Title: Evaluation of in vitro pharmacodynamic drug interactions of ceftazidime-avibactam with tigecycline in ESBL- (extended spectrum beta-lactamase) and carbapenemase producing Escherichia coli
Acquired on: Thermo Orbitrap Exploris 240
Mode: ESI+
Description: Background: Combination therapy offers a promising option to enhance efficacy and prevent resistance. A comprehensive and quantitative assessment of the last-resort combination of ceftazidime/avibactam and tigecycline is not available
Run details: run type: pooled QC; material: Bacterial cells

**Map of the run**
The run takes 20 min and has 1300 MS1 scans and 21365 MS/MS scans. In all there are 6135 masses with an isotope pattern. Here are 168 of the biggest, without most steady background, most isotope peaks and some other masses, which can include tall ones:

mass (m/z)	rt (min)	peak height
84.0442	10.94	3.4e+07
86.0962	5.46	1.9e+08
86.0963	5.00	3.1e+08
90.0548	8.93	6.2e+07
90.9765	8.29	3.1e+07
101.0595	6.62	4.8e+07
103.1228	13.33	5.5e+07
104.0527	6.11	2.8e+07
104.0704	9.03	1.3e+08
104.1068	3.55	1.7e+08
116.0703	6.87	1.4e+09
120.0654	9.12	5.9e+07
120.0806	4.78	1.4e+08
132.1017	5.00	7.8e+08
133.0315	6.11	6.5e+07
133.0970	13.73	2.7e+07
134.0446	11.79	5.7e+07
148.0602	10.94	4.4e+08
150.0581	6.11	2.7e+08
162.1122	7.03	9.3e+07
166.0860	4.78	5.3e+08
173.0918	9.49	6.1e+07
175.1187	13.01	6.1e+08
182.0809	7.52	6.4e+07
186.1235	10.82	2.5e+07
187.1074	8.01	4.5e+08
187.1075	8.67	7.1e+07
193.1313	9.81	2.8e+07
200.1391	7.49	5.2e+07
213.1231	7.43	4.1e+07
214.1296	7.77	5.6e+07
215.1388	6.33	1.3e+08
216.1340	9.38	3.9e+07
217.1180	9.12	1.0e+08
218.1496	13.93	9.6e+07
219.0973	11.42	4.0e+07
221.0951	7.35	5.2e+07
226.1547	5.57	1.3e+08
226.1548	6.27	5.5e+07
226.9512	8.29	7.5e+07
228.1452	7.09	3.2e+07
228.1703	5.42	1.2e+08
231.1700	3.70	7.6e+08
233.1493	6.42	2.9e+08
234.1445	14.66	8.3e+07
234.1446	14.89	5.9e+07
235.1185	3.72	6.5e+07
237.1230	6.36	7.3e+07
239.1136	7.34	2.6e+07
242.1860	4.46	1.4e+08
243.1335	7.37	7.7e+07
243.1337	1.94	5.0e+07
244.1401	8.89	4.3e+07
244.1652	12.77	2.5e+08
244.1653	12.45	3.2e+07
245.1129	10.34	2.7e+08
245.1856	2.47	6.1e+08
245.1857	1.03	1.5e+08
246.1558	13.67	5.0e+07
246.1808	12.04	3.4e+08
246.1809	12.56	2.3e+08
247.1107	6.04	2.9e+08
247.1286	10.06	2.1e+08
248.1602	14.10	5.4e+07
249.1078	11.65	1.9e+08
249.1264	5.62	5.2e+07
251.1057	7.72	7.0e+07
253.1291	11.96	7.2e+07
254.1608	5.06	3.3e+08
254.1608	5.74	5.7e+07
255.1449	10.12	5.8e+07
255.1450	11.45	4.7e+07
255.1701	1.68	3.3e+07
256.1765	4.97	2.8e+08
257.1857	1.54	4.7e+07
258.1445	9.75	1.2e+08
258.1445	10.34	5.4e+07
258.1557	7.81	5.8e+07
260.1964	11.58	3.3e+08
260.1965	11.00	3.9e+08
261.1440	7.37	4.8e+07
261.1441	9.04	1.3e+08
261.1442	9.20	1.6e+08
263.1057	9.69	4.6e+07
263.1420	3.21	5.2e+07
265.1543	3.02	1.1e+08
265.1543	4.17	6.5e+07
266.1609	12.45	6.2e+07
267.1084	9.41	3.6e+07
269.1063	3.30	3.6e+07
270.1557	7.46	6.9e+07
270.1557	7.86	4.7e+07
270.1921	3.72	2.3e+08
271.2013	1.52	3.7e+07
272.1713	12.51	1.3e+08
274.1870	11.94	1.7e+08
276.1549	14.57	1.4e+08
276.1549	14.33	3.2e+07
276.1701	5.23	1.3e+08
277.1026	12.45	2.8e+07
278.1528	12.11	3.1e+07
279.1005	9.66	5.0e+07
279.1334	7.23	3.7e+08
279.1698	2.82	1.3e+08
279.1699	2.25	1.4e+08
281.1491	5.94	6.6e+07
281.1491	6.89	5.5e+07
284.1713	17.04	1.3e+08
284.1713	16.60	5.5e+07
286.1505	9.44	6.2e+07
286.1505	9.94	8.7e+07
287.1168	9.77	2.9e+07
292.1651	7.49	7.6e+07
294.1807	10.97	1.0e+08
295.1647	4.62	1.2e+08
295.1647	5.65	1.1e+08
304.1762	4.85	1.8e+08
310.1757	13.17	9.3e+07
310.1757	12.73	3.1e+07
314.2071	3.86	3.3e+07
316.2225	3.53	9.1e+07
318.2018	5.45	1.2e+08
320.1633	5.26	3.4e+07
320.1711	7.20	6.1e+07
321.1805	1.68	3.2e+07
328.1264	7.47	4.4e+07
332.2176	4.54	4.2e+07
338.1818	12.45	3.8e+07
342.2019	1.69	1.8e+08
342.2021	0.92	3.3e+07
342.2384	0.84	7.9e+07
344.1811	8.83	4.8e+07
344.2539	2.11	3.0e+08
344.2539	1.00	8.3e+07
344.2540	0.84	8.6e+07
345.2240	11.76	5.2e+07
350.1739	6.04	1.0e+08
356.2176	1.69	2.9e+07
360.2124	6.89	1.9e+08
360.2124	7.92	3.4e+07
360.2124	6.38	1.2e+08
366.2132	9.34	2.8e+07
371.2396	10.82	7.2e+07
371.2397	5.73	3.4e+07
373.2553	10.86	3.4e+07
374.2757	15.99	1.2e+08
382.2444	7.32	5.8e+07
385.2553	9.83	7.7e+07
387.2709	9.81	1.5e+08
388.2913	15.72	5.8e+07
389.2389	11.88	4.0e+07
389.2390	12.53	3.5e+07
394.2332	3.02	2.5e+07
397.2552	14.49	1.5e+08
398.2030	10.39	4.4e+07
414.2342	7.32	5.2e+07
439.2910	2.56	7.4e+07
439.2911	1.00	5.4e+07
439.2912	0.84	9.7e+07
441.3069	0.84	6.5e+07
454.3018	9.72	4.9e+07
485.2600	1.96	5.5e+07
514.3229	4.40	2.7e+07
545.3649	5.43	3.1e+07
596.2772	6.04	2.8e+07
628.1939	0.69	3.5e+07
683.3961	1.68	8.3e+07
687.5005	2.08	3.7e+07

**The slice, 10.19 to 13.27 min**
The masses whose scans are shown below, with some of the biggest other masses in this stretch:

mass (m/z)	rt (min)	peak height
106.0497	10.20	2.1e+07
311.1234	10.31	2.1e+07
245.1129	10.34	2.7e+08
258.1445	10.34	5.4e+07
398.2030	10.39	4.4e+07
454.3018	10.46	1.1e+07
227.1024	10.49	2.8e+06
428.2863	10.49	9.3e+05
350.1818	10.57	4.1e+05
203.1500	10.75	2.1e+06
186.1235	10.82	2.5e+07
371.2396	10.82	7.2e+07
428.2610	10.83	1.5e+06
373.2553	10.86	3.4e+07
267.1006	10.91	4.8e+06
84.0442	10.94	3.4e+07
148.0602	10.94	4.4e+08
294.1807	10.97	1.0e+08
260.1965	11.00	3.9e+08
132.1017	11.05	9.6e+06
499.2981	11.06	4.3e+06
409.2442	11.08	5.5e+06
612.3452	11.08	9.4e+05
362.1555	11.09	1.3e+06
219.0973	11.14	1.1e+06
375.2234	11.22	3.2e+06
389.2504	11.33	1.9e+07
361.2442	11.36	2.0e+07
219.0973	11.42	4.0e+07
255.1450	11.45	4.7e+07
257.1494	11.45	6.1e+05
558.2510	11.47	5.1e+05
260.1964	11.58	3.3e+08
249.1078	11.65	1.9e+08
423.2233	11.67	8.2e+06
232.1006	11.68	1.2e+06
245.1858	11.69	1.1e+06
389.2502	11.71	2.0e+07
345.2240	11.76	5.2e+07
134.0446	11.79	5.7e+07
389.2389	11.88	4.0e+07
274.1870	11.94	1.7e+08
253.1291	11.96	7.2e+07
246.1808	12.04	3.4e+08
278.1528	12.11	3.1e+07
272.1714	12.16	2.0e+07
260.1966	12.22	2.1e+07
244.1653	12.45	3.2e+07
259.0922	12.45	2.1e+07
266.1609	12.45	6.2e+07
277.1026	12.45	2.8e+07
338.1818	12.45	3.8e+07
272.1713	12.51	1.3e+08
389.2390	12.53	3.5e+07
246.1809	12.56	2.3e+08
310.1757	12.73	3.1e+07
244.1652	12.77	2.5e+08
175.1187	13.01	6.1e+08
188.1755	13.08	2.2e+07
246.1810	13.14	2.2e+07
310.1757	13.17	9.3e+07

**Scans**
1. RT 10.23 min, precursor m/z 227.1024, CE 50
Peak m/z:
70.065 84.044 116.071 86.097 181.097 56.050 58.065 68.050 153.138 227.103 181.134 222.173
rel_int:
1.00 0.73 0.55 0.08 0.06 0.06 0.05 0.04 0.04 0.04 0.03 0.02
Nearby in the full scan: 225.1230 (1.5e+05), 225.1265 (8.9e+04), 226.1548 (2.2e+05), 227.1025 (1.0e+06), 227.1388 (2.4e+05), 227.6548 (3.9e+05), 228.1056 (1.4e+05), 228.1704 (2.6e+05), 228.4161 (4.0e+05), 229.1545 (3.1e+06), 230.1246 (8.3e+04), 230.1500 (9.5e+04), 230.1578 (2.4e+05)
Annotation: C10H14N2O4, seen as [M+H]+. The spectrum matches PyroGlu-Pro, O=C1CCC(C(=O)N2CCCC2C(=O)O)N1 (MSI level 2). (Carboxylic acids and derivatives).
Peaks: 227.103 C10H15N2O4+ (precursor); 181.097 C9H13N2O2+; 116.071 C5H10NO2+; 84.044 C4H6NO+ (piece *C1CCC(=O)N1); 70.065 C4H8N+ pyrrolinium (proline/pyrrolidine immonium); 56.050 C3H6N+

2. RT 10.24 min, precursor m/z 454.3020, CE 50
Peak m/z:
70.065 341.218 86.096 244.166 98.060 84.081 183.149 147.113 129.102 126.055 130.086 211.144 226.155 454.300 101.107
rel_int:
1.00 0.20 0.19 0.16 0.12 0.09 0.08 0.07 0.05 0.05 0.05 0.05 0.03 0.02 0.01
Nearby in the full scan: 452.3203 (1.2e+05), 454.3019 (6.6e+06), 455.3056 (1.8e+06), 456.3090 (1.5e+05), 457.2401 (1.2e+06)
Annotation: C22H40N5O5+; most likely C22H39N5O5 as [M+H]+. No structure assigned. Estimated probability 1.00. Likely class: Polypeptides.
Peaks: 454.300 C22H40N5O5+ (precursor); 341.218 C16H29N4O4+; 244.166 C11H22N3O3+; 211.144 C11H19N2O2+; 183.149 C10H19N2O+; 147.113 C6H15N2O2+; 130.086 C6H12NO2+; 129.102 C6H13N2O+; 126.055 C6H8NO2+; 98.060 C5H8NO+; 86.096 C5H12N+; 84.081 C5H10N+; 70.065 C4H8N+
Possible structures for C22H39N5O5 [M+H]+ (probability): CCC(C)C(N)C(=O)N1CCCC1C(=O)N1CCCC1C(=O)NC(CCCCN)C(=O)O (in silico): 0.20; none of these: 0.80

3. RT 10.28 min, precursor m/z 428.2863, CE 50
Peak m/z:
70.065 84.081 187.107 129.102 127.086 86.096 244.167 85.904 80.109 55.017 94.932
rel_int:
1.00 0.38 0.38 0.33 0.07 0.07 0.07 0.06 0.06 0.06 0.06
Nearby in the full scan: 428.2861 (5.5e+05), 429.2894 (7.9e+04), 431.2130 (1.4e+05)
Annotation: C20H38N5O5+; most likely C20H37N5O5 as [M+H]+. No structure assigned. Estimated probability 0.98. Likely class: Polypeptides.
Peaks: 187.107 C8H15N2O3+; 129.102 C6H13N2O+; 127.086 C6H11N2O+; 86.096 C5H12N+; 84.081 C5H10N+; 70.065 C4H8N+

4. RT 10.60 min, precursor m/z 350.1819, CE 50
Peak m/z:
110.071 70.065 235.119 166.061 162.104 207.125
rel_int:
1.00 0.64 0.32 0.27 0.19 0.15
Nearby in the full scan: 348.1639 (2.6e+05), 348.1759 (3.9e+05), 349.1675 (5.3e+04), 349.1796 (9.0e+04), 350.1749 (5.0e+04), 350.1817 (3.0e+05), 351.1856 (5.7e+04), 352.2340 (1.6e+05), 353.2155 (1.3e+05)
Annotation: C16H24N5O4+; most likely C16H23N5O4 as [M+H]+. No structure assigned. Estimated probability 1.00. Likely class: Polypeptides.
Peaks: 235.119 C11H15N4O2+; 207.125 C12H17NO2+•; 166.061 C7H8N3O2+; 162.104 C11H14O+•; 110.071 C5H8N3+; 70.065 C4H8N+
Possible structures for C16H23N5O4 [M+H]+ (probability): O=C(NC(Cc1cnc[nH]1)C(=O)N1CCCC1C(=O)O)C1CCCN1: 0.46; NC(Cc1cnc[nH]1)C(=O)N1CCCC1C(=O)N1CCCC1C(=O)O: 0.22; none of these: 0.32

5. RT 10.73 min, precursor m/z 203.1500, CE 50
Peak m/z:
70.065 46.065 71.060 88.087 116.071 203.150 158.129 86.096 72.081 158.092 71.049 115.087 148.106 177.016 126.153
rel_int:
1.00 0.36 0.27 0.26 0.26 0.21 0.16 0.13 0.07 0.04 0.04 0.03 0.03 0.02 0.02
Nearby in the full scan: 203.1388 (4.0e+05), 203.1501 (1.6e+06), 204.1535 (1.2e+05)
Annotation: C8H19N4O2+; most likely C8H18N4O2 as [M+H]+. No structure assigned. Estimated probability 0.99. Likely class: Carboxylic acids and derivatives.
Peaks: 203.150 C8H19N4O2+ (precursor); 158.129 C7H16N3O+; 116.071 C5H10NO2+; 88.087 C3H10N3+; 86.096 C5H12N+; 72.081 C4H10N+; 71.060 C3H7N2+; 70.065 C4H8N+; 46.065 C2H8N+

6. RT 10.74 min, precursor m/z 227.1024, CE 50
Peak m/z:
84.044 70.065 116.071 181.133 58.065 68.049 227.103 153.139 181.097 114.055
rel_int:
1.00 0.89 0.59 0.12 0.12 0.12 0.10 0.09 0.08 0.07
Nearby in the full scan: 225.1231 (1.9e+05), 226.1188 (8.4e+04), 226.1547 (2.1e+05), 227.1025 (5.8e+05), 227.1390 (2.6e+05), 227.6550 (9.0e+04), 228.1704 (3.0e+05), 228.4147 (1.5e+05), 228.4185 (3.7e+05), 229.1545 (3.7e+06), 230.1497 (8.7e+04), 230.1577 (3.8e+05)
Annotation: Likely PyroGlu-Pro, O=C1CCC(C(=O)N2CCCC2C(=O)O)N1 or a close isomer (C10H14N2O4, [M+H]+). Estimated probability 0.81. Likely class: Carboxylic acids and derivatives.
Peaks: 227.103 C10H15N2O4+ (precursor); 181.097 C9H13N2O2+; 116.071 C5H10NO2+; 114.055 C5H8NO2+; 84.044 C4H6NO+; 70.065 C4H8N+; 68.049 C4H6N+; 58.065 C3H8N+
Possible structures (probability): PyroGlu-Pro, O=C1CCC(C(=O)N2CCCC2C(=O)O)N1 as [M+H]+: 0.41; Glu-Pro, NC(CCC(=O)O)C(=O)N1CCCC1C(=O)O as [M+H-H2O]+: 0.06; none of these: 0.53

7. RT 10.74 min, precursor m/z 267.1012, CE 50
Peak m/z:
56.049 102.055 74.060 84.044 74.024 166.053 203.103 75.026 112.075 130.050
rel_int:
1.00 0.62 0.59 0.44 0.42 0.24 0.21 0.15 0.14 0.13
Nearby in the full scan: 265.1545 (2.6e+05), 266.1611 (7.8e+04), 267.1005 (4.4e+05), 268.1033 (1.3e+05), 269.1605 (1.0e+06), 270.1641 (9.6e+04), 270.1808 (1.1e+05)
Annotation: Low-mass fragments fit 130.050 C5H8NO3+, 112.075 C6H10NO+, 102.055 C4H8NO2+, 84.044 C4H6NO+, 74.060 C3H8NO+, 74.024 C2H4NO2+, 56.049 C3H6N+. No formula scored well. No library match.

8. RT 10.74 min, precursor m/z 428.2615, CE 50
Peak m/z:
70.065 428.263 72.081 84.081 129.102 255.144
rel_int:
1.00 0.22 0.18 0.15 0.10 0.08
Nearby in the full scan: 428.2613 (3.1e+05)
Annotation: C18H34N7O5+; most likely C18H33N7O5 as [M+H]+. No structure assigned. Estimated probability 0.92. Likely class: Polypeptides. This scan alone may not settle the call.
Peaks: 428.263 C18H34N7O5+ (precursor); 129.102 C6H13N2O+; 84.081 C5H10N+; 72.081 C4H10N+; 70.065 C4H8N+
Possible structures for C18H33N7O5 [M+H]+ (probability): CC(C)C(N)C(=O)NCC(=O)N1CCCC1C(=O)NC(CCCNC(=N)N)C(=O)O (in silico): 0.10; none of these: 0.90

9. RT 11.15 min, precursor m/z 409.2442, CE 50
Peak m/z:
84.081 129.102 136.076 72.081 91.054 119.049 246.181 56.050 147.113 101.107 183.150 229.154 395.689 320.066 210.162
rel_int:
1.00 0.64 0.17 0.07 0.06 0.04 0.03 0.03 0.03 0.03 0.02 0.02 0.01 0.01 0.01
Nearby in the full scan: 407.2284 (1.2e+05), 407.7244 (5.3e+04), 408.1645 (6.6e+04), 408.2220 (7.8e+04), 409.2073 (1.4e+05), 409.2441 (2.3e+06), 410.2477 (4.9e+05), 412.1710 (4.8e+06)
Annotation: [M+H]+ of C20H32N4O5; a weak lead is Lys-Val-Tyr, CC(C)C(NC(=O)C(N)CCCCN)C(=O)NC(Cc1ccc(O)cc1)C(=O)O or something close to it. Estimated probability 0.69.
Peaks: 136.076 C8H10NO+; 129.102 C6H13N2O+; 91.054 C7H7+; 84.081 C5H10N+; 72.081 C4H10N+

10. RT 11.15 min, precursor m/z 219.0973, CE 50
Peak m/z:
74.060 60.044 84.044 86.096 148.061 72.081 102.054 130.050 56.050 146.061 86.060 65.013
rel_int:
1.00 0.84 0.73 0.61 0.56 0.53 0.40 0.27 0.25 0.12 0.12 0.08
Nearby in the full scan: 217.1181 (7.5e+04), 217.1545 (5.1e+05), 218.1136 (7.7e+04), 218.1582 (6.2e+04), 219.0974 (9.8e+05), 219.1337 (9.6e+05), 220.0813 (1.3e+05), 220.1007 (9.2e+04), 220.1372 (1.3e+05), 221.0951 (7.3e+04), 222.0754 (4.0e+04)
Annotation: [M+H]+ of C8H14N2O5; a weak lead is Alanine glutamate, CC(N)C(=O)NC(CCC(=O)O)C(=O)O or something close to it. Estimated probability 0.67. Likely class: Carboxylic acids and derivatives.
Peaks: 148.061 C5H10NO4+; 130.050 C5H8NO3+; 102.054 C4H8NO2+; 86.096 C5H12N+; 86.060 C4H8NO+; 84.044 C4H6NO+; 74.060 C3H8NO+; 72.081 C4H10N+; 65.013 C3HN2+; 60.044 C2H6NO+; 56.050 C3H6N+

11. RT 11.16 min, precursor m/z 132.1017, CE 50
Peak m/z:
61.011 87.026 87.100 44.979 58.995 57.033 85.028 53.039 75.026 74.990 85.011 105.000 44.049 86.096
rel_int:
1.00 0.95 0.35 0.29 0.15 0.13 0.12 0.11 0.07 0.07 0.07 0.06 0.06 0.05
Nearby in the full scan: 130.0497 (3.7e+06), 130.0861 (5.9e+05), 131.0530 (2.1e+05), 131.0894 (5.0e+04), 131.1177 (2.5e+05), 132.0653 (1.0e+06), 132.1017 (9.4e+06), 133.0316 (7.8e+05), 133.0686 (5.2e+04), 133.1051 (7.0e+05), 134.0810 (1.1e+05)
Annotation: The ion is C6H14NO2+. Much of the strong signal is not assigned to this ion.

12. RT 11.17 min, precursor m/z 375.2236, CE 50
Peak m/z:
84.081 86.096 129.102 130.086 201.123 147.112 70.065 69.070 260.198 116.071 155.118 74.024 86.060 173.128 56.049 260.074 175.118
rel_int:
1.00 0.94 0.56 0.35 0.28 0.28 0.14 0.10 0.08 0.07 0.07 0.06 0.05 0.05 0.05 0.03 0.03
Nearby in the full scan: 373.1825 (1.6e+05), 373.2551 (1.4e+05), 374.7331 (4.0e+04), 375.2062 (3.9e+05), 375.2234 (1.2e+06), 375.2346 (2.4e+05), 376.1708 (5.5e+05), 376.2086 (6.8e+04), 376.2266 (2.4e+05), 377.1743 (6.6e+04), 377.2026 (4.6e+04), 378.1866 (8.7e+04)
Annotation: C16H31N4O6+; most likely C16H30N4O6 as [M+H]+. No structure assigned. Estimated probability 0.99.
Peaks: 201.123 C9H17N2O3+; 173.128 C8H17N2O2+; 155.118 C8H15N2O+; 147.112 C6H15N2O2+; 130.086 C6H12NO2+; 129.102 C6H13N2O+; 116.071 C5H10NO2+; 86.096 C5H12N+; 86.060 C4H8NO+; 84.081 C5H10N+; 74.024 C2H4NO2+; 70.065 C4H8N+; 69.070 C5H9+; 56.049 C3H6N+
Possible structures for C16H30N4O6 [M+H]+ (probability): aspartylleucyllysine, CC(C)CC(NC(=O)C(N)CC(=O)O)C(=O)NC(CCCCN)C(=O)O: 0.10; aspartylisoleucyllysine, CCC(C)C(NC(=O)C(N)CC(=O)O)C(=O)NC(CCCCN)C(=O)O: 0.09; none of these: 0.81

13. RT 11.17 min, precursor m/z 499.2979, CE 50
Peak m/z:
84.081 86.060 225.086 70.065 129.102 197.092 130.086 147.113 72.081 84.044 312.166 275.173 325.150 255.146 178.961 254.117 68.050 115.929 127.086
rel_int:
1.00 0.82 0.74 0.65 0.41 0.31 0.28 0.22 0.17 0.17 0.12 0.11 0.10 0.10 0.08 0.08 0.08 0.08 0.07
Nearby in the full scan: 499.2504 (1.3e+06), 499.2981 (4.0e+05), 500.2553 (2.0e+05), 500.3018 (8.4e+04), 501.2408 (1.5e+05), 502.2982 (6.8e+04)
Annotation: C21H39N8O6+; most likely C21H38N8O6 as [M+H]+. No structure assigned. Estimated probability 0.91. Likely class: Polypeptides. This scan alone may not settle the call. The spectrum may be mixed.
Peaks: 325.150 C14H21N4O5+; 312.166 C13H22N5O4+; 275.173 C12H19N8+; 255.146 C11H19N4O3+; 254.117 C16H16NO2+; 225.086 C10H13N2O4+; 197.092 C9H13N2O3+; 147.113 C6H15N2O2+; 130.086 C6H12NO2+; 129.102 C6H13N2O+; 127.086 C6H11N2O+; 86.060 C4H8NO+; 84.081 C5H10N+; 84.044 C4H6NO+; 72.081 C4H10N+; 70.065 C4H8N+; 68.050 C4H6N+

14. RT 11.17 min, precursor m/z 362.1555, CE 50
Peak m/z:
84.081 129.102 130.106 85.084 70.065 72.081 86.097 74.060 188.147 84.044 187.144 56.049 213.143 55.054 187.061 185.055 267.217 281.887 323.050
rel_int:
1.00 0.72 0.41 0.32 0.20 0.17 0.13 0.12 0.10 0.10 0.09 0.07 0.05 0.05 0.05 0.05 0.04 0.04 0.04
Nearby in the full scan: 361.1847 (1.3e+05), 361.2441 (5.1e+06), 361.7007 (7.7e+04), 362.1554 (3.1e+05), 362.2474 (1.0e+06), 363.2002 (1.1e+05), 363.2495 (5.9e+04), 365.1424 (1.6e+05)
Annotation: C14H24N3O8+; most likely C14H23N3O8 as [M+H]+. No structure assigned. Estimated probability 0.87. The spectrum may be mixed.
Peaks: 187.144 C9H19N2O2+; 185.055 C7H9N2O4+; 129.102 C6H13N2O+; 86.097 C5H12N+; 84.081 C5H10N+; 84.044 C4H6NO+; 74.060 C3H8NO+; 72.081 C4H10N+; 70.065 C4H8N+; 56.049 C3H6N+; 55.054 C4H7+

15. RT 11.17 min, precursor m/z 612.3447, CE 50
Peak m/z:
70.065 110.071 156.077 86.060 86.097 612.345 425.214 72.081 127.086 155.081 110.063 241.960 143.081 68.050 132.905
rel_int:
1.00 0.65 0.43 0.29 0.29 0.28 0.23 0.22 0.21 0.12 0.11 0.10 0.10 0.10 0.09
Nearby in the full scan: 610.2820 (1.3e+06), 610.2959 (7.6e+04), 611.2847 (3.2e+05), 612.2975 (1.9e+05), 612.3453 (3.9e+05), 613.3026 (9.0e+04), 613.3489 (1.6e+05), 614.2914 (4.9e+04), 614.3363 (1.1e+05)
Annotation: C26H46N9O8+; most likely C26H45N9O8 as [M+H]+. No structure assigned. Estimated probability 0.73. Likely class: Polypeptides.
Peaks: 612.345 C26H46N9O8+ (precursor); 425.214 C18H29N6O6+; 156.077 C6H10N3O2+; 155.081 C7H11N2O2+; 143.081 C6H11N2O2+; 127.086 C6H11N2O+; 110.071 C5H8N3+; 86.097 C5H12N+; 86.060 C4H8NO+; 72.081 C4H10N+; 70.065 C4H8N+; 68.050 C4H6N+

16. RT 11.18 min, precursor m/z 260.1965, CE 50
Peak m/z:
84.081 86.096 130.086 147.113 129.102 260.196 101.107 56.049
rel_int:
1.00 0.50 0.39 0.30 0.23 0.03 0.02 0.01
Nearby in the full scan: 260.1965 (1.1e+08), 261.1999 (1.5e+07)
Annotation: [M+H]+ of C12H25N3O3; a weak lead is H-Lys-Leu-OH, CC(C)CC(NC(=O)C(N)CCCCN)C(=O)O or something close to it. Estimated probability 0.56. Likely class: Carboxylic acids and derivatives.
Peaks: 260.196 C12H26N3O3+ (precursor); 147.113 C6H15N2O2+; 130.086 C6H12NO2+; 129.102 C6H13N2O+; 86.096 C5H12N+; 84.081 C5H10N+

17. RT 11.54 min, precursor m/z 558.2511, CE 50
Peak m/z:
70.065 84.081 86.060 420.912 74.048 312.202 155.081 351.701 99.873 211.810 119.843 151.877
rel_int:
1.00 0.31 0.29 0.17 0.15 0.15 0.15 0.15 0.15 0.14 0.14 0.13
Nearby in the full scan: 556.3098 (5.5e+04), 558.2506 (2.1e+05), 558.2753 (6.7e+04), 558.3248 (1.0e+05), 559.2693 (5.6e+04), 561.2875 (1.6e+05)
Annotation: The ion is C22H36N7O10+. Another ion of the same compound would help confirm this. Estimated probability 0.93.
Peaks: 155.081 C7H11N2O2+; 86.060 C4H8NO+; 84.081 C5H10N+; 70.065 C4H8N+

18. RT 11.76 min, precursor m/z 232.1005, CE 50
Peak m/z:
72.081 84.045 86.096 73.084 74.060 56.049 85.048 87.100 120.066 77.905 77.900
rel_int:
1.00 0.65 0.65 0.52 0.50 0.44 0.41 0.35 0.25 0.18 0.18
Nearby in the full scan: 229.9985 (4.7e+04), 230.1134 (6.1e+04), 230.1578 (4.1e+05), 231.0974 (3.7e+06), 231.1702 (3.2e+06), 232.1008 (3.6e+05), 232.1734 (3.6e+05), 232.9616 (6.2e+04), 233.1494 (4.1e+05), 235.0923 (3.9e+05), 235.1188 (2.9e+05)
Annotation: The ion is C9H15N2O5+. Estimated probability 0.98. Likely class: Carboxylic acids and derivatives. The selected precursor is its M+1 isotope peak.

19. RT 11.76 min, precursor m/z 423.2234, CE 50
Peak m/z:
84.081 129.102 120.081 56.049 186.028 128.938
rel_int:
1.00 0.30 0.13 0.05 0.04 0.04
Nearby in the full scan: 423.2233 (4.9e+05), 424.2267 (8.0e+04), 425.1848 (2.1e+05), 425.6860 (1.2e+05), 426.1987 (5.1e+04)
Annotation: [M+H]+ of C20H30N4O6; a weak lead is Lys-Phe-Glu, NCCCCC(N)C(=O)NC(Cc1ccccc1)C(=O)NC(CCC(=O)O)C(=O)O or something close to it. Estimated probability 0.69. Likely class: Polypeptides.
Peaks: 129.102 C6H13N2O+; 120.081 C8H10N+; 84.081 C5H10N+; 56.049 C3H6N+

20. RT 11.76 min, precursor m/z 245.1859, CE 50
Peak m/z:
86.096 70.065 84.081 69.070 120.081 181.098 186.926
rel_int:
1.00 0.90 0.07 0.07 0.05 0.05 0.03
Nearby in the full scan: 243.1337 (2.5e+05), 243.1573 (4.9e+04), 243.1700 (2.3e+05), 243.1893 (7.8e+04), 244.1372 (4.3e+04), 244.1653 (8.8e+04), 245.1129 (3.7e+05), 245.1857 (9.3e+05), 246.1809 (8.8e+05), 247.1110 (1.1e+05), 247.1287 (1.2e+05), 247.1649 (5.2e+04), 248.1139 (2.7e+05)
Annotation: [M+H]+ of C12H24N2O3; a weak lead is H-Leu-Ile-OH, CCC(C)C(NC(=O)C(N)CC(C)C)C(=O)O or something close to it. Estimated probability 0.57. Likely class: Carboxylic acids and derivatives.
Peaks: 120.081 C8H10N+; 86.096 C5H12N+; 84.081 C5H10N+; 70.065 C4H8N+; 69.070 C5H9+

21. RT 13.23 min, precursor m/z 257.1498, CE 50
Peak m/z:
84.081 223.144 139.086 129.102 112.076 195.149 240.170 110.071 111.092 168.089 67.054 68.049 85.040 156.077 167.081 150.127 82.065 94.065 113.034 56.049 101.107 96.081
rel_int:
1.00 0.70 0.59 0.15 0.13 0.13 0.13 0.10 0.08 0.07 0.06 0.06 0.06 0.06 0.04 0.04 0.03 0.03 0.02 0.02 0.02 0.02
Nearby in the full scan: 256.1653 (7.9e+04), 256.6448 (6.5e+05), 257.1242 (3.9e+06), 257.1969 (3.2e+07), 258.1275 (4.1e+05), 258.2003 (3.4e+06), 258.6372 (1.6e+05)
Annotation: Best ion formula, uncertain: C12H21N2O4+. Estimated probability 0.88. Likely class: Carboxylic acids and derivatives. This scan alone may not settle the call. The spectrum may be mixed.
Peaks: 195.149 C11H19N2O+; 167.081 C8H11N2O2+; 139.086 C7H11N2O+; 129.102 C6H13N2O+; 112.076 C6H10NO+; 111.092 C6H11N2+; 85.040 C3H5N2O+; 84.081 C5H10N+; 68.049 C4H6N+; 67.054 C5H7+

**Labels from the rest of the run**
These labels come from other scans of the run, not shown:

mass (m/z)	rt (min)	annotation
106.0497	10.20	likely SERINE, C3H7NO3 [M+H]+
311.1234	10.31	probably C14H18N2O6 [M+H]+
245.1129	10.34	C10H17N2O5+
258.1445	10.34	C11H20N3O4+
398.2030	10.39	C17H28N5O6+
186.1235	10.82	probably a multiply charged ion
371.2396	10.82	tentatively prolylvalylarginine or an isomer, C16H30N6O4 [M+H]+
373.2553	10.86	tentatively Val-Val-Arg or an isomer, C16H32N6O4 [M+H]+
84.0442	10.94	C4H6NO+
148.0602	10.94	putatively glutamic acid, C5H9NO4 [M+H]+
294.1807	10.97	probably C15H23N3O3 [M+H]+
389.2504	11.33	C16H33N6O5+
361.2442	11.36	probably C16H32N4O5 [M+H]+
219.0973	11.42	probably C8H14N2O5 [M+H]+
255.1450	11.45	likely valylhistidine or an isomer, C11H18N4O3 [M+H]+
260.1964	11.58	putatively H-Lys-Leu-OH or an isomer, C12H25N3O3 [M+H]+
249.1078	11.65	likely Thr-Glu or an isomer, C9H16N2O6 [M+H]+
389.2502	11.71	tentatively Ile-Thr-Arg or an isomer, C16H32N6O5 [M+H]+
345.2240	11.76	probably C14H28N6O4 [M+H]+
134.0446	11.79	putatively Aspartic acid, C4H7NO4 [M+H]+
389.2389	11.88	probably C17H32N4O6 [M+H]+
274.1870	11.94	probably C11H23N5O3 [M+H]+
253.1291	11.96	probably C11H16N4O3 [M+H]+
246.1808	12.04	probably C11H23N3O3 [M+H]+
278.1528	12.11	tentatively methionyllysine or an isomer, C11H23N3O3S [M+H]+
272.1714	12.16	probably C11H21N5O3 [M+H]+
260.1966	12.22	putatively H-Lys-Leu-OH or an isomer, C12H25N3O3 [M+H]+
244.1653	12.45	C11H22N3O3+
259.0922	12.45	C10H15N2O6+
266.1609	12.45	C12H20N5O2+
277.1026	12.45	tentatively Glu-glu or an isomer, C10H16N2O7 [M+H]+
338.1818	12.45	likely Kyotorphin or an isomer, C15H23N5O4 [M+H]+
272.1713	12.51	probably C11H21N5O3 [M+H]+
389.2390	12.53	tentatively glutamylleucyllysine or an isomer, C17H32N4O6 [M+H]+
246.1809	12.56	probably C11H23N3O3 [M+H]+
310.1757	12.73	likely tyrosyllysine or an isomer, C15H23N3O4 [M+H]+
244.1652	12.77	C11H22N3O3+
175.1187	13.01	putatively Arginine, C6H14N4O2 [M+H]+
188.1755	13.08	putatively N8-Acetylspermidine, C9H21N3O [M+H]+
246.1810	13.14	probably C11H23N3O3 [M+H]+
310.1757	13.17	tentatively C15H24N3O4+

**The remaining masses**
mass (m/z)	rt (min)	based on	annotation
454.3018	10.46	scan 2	probably C22H39N5O5 [M+H]+
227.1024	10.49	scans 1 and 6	putatively PyroGlu-Pro, C10H14N2O4 [M+H]+
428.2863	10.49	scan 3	probably C20H37N5O5 [M+H]+
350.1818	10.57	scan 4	probably C16H23N5O4 [M+H]+
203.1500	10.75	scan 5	probably C8H18N4O2 [M+H]+
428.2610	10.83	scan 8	probably C18H33N7O5 [M+H]+
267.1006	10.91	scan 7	unknown
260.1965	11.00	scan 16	tentatively H-Lys-Leu-OH or an isomer, C12H25N3O3 [M+H]+
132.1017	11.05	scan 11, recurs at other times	probably C6H14NO2+ (the spectrum may be mixed) (perhaps background, or a peak's tail)
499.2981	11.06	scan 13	probably C21H38N8O6 [M+H]+ (the spectrum may be mixed)
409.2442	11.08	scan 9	tentatively Lys-Val-Tyr or an isomer, C20H32N4O5 [M+H]+
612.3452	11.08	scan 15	probably C26H45N9O8 [M+H]+
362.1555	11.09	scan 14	probably C14H23N3O8 [M+H]+ (the spectrum may be mixed)
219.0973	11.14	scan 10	tentatively Alanine glutamate or an isomer, C8H14N2O5 [M+H]+
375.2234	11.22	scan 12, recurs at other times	probably C16H30N4O6 [M+H]+ (perhaps background, or a peak's tail)
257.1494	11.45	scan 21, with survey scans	probably an isotope peak of 255.1450, and not the ion that its scan alone suggests
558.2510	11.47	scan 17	probably C22H36N7O10+
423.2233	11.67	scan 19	tentatively Lys-Phe-Glu or an isomer, C20H30N4O6 [M+H]+
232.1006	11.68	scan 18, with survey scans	probably an isotope peak of 231.0973
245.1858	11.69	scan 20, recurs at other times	tentatively H-Leu-Ile-OH or an isomer, C12H24N2O3 [M+H]+ (perhaps background, or a peak's tail)